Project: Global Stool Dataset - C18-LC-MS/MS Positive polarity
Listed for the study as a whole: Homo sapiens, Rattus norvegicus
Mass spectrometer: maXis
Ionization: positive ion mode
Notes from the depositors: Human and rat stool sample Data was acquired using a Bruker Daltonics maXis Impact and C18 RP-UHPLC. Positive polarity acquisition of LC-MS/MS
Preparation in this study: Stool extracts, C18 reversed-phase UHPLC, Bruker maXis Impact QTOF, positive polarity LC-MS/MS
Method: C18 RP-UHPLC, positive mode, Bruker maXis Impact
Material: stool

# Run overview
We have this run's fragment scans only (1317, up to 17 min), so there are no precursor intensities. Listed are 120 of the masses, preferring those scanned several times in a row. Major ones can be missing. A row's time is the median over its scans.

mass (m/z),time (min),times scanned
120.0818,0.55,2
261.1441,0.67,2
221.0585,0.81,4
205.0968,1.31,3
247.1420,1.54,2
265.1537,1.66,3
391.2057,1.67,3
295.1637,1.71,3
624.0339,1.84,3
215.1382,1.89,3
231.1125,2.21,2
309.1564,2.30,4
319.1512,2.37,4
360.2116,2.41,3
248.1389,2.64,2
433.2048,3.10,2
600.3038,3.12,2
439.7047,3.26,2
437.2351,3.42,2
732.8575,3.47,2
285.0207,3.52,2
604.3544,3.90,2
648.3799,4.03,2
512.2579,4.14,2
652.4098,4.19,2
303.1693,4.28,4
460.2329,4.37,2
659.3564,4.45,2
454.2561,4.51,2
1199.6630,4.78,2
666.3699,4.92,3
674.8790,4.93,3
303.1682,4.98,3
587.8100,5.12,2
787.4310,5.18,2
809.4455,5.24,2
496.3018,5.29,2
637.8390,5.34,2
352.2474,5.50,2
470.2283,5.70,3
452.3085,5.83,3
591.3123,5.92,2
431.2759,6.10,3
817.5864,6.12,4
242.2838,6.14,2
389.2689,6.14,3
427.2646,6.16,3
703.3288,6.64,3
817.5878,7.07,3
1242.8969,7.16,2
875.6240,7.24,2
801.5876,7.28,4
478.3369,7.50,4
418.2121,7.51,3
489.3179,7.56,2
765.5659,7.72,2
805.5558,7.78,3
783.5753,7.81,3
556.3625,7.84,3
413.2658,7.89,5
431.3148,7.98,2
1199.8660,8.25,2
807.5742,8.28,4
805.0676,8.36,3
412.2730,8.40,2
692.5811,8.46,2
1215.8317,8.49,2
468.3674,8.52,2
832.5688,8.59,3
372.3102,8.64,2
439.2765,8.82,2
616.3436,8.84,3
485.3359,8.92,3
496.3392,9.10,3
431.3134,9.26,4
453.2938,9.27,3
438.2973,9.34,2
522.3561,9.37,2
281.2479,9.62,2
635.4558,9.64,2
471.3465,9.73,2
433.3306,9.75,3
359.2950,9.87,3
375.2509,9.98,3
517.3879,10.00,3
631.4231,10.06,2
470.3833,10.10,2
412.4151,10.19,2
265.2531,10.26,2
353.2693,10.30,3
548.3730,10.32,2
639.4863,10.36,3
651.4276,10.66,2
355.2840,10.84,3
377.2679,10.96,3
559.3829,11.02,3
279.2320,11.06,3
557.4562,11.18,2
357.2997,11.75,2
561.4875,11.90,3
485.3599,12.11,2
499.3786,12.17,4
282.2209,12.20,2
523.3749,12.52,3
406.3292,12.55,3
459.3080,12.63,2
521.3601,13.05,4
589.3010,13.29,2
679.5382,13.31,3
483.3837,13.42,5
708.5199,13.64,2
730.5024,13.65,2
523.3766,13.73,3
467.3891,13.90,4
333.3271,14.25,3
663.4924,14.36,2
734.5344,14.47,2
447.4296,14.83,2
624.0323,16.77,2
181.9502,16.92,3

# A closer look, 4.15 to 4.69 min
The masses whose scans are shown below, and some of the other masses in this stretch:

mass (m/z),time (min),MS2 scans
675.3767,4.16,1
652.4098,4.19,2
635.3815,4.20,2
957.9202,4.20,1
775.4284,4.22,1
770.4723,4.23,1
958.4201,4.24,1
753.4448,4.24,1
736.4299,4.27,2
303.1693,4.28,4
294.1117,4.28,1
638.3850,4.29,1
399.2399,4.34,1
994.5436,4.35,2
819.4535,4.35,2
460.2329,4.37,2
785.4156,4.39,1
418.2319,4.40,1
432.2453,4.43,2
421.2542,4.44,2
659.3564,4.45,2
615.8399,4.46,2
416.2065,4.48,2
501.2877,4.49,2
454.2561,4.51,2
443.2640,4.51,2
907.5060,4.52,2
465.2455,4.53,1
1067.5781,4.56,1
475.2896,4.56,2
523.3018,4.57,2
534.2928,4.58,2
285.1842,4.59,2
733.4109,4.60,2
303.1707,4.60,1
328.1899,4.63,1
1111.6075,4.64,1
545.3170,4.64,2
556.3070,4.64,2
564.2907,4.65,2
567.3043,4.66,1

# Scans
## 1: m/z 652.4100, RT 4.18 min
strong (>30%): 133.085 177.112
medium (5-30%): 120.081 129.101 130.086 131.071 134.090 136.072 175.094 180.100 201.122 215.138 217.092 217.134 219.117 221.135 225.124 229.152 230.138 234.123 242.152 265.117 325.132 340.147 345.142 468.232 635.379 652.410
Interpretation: Likely HO-PEG14-OH, OCCOCCOCCOCCOCCOCCOCCOCCOCCOCCOCCOCCOCCOCCO (C28H58O15, [M+NH4]+). Confidence 0.85. Likely class: Organooxygen compounds.
Chance of each structure for C28H58O15 [M+NH4]+: HO-PEG14-OH, OCCOCCOCCOCCOCCOCCOCCOCCOCCOCCOCCOCCOCCOCCO, p=0.85 | something else, p=0.15
Peak assignments: 652.410: C28H62NO15+ precursor | 242.152: C16H20NO+ | 234.123: C14H18O3+• | 230.138: C11H20NO4+ | 219.117: C17H15+ | 177.112: C8H17O4+ (piece *CCOCCOCCOCCO) | 133.085: C6H13O3+ (piece *CCOCCOCCO) | 131.071: C6H11O3+

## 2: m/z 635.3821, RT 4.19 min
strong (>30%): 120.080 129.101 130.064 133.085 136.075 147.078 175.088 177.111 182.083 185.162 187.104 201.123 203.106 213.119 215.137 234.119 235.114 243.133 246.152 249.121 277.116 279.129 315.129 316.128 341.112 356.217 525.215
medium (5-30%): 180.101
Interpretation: Elutes with scan 1, and the two masses fit one molecule, C28H58O15, as [M+NH4]+ there and [M+H]+ here. Without that clue: By mass alone: 130.064 C9H8N+, 120.080 C8H10N+.

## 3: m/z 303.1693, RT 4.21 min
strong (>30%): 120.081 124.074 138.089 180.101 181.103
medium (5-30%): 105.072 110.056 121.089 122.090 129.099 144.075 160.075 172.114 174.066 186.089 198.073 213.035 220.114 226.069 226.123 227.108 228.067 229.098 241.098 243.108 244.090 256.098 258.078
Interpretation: Best ion formula, uncertain: C17H23N2O3+. Some main peaks are unassigned, so the spectrum may be mixed.

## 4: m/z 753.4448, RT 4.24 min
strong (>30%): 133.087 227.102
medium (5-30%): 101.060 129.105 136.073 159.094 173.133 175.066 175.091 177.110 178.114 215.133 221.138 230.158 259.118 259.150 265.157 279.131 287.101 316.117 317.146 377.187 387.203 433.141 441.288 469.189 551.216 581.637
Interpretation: By mass alone: 173.133 C13H17+, 101.060 C5H9O2+.

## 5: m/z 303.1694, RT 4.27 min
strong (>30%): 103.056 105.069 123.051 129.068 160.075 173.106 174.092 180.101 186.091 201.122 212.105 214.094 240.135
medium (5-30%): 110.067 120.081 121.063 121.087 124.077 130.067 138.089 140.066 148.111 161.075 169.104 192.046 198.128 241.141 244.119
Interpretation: Best ion formula, uncertain: C17H23N2O3+.

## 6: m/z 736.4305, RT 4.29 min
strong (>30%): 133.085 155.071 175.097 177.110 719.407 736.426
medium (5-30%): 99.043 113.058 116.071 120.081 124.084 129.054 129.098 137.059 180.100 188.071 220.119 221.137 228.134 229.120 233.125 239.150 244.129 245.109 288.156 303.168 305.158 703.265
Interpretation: Best ion formula, uncertain: C32H66NO17+. This scan alone may not settle the call. Confidence 0.90.
Peak assignments: 736.426: C32H66NO17+ precursor | 719.407: C32H63O17+ loss of NH3 | 305.158: C14H25O7+ | 239.150: C13H21NO3+• | 221.137: C10H21O5+ | 188.071: C11H10NO2+ | 137.059: C8H9O2+ | 133.085: C6H13O3+ | 129.054: C6H9O3+ | 99.043: C5H7O2+

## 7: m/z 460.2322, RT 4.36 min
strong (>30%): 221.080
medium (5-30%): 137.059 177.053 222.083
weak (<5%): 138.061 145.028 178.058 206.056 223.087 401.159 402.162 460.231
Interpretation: Best ion formula, uncertain: C25H34NO7+. Confidence 0.66.
Chance of each structure for C25H34NO7 [M]+: COc1cc(CC(CO)Oc2ccc(C=CC(=O)OCC[N+](C)(C)C)cc2OC)ccc1O (in silico), p=0.11 | something else, p=0.89
Peak assignments: 460.231: C25H34NO7+ precursor | 401.159: C22H25O7+ loss of C3H9N | 221.080: C12H13O4+ | 177.053: C10H9O3+ | 137.059: C8H9O2+

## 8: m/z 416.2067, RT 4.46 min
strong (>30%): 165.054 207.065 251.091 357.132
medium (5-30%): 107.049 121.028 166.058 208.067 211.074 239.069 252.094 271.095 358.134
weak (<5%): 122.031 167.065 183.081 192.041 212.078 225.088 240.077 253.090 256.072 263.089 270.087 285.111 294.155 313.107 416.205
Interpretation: Best ion formula, uncertain: C23H30NO6+. Confidence 0.55.
Peak assignments: 416.205: C23H30NO6+ precursor | 357.132: C20H21O6+ loss of C3H9N | 271.095: C16H15O4+ | 251.091: C13H15O5+ | 239.069: C15H11O3+ | 211.074: C14H11O2+ | 207.065: C11H11O4+ | 165.054: C9H9O3+ | 121.028: C7H5O2+ | 107.049: C7H7O+

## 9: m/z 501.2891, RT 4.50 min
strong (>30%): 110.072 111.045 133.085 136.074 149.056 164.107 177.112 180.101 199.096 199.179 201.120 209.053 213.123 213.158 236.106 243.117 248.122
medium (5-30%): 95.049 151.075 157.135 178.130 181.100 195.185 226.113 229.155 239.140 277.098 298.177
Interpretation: By mass alone: 164.107 C10H14NO+, 111.045 C6H7O2+.

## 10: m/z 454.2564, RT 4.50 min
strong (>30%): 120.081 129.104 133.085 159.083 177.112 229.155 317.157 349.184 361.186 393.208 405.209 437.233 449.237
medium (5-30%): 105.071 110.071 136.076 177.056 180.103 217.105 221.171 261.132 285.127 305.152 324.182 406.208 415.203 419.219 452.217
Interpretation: Best ion formula, uncertain: C24H37FNO6+. This scan alone may not settle the call. Confidence 0.59.
Peak assignments: 437.233: C24H34FO6+ loss of NH3 | 393.208: C22H30FO5+ loss of C2H7NO | 361.186: C20H27NO5+• | 349.184: C23H24FNO+• | 324.182: C14H27FNO6+ | 261.132: C12H21O6+ | 180.103: C7H15FNO3+ | 177.056: C7H10FO4+ | 105.071: C5H10FO+

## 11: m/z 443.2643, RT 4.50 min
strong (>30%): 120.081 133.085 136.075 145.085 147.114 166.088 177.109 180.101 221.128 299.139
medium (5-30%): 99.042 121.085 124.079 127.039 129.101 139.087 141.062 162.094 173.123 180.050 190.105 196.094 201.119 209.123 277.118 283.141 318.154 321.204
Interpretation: By mass alone: 127.039 C6H7O3+, 120.081 C8H10N+.

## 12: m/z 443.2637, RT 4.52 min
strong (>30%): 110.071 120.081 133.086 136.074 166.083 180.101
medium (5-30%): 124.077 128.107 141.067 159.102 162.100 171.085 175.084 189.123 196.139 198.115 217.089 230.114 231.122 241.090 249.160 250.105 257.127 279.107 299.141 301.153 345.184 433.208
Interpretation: By mass alone: 133.086 C6H13O3+, 128.107 C7H14NO+, 120.081 C8H10N+.

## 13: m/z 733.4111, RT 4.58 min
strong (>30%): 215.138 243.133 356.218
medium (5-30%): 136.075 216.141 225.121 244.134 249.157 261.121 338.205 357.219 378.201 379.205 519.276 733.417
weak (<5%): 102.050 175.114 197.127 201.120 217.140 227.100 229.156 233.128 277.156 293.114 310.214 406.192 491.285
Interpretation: C36H57N6O10+; most likely C36H56N6O10 as [M+H]+. No structure assigned. Confidence 0.87. Likely class: Polypeptides.
Peak assignments: 733.417: C36H57N6O10+ precursor | 519.276: C21H39N6O9+ | 378.201: C19H28N3O5+ | 356.218: C17H30N3O5+ | 338.205: C17H28N3O4+ | 243.133: C11H19N2O4+ | 215.138: C10H19N2O3+ | 136.075: C8H10NO+

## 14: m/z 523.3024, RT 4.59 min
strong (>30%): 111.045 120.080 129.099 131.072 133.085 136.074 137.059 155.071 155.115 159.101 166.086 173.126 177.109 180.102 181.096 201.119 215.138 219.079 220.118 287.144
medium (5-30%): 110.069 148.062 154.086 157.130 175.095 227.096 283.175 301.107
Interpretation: By mass alone: 159.101 C8H15O3+, 155.071 C8H11O3+, 154.086 C8H12NO2+, 120.080 C8H10N+.

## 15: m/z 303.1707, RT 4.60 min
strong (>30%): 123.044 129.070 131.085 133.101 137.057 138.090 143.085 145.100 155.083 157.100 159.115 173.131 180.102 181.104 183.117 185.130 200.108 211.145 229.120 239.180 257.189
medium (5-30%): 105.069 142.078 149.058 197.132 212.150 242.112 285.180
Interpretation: Best ion formula, uncertain: C17H23N2O3+. This scan alone may not settle the call. Confidence 0.67.
Peak assignments: 211.145: C11H19N2O2+ loss of C6H4O | 200.108: C13H14NO+ | 197.132: C15H17+ | 183.117: C14H15+ | 180.102: C10H14NO2+ | 157.100: C12H13+ | 149.058: C9H9O2+ | 145.100: C11H13+ | 143.085: C11H11+ | 142.078: C11H10+• | 138.090: C8H12NO+ | 133.101: C10H13+ | 131.085: C10H11+ | 129.070: C10H9+ | 123.044: C7H7O2+ | 105.069: C8H9+

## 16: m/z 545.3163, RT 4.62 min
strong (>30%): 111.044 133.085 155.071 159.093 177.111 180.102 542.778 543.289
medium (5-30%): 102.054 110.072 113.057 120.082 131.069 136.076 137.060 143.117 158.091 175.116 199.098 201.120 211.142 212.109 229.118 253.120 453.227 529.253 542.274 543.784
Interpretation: By mass alone: 136.076 C8H10NO+, 102.054 C4H8NO2+.

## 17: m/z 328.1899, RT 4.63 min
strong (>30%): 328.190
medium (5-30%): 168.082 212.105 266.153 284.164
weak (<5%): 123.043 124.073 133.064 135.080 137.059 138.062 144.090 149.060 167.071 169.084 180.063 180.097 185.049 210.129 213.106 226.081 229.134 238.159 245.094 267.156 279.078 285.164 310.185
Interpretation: Best ion formula, uncertain: C20H26NO3+. Confidence 0.84.
Peak assignments: 328.190: C20H26NO3+ precursor | 284.164: C18H22NO2+ loss of C2H4O | 266.153: C18H20NO+ loss of C2H6O2 | 238.159: C17H20N+ loss of C3H6O3 | 149.060: C9H9O2+ | 137.059: C8H9O2+ | 135.080: C9H11O+ | 133.064: C9H9O+ | 123.043: C7H7O2+

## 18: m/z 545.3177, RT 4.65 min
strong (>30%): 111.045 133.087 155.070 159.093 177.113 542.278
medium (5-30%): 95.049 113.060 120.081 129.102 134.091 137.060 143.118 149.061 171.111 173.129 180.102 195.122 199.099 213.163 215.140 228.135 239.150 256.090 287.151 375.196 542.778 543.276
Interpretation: By mass alone: 155.070 C8H11O3+, 137.060 C8H9O2+, 120.081 C8H10N+, 113.060 C6H9O2+, 95.049 C6H7O+.

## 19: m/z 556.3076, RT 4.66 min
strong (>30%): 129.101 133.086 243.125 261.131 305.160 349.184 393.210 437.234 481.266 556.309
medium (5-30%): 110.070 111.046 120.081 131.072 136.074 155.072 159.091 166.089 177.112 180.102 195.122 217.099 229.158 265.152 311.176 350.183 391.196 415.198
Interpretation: By mass alone: 159.091 C10H11N2+, 133.086 C6H13O3+, 120.081 C8H10N+, 110.070 C5H8N3+.

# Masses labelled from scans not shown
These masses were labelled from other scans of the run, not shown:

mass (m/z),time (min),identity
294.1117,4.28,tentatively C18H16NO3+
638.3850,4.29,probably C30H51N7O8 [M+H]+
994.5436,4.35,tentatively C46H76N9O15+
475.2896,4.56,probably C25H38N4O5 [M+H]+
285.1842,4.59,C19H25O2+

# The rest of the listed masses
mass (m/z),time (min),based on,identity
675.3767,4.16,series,"probably an ethoxylated polymer, one of a series with steps of C2H4O"
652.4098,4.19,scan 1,"likely HO-PEG14-OH, C28H58O15 [M+NH4]+, usually a lab contaminant"
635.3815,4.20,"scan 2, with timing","probably [M+H]+ of the molecule that gives 652.4098 (likely HO-PEG14-OH), usually a lab contaminant"
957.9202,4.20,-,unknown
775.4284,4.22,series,"probably an ethoxylated polymer, one of a series with steps of C2H4O"
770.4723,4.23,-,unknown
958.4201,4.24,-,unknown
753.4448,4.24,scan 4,unknown
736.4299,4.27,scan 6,tentatively C32H66NO17+
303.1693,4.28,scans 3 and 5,tentatively C17H23N2O3+ (the spectrum may be mixed)
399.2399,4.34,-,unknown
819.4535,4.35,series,"probably an ethoxylated polymer, one of a series with steps of C2H4O"
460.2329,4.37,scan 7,tentatively C25H34NO7+
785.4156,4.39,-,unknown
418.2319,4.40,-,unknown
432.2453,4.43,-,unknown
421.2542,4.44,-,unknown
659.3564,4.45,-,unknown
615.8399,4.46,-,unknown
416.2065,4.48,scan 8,tentatively C23H30NO6+
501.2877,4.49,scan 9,unknown
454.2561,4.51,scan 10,tentatively C24H37FNO6+
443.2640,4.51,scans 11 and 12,unknown
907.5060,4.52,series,"probably an ethoxylated polymer, one of a series with steps of C2H4O"
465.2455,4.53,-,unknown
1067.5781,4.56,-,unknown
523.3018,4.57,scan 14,unknown
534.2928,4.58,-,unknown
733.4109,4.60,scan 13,probably C36H56N6O10 [M+H]+
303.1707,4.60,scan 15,tentatively C17H23N2O3+
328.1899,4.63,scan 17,tentatively C20H26NO3+
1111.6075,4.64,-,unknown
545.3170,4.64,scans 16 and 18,unknown
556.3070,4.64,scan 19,unknown
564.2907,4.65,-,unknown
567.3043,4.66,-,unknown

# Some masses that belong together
- At 4.19 min, 2 masses probably come from one molecule, likely HO-PEG14-OH (C28H58O15), usually a lab contaminant: 652.4098 [M+NH4]+ and 635.3815 [M+H]+.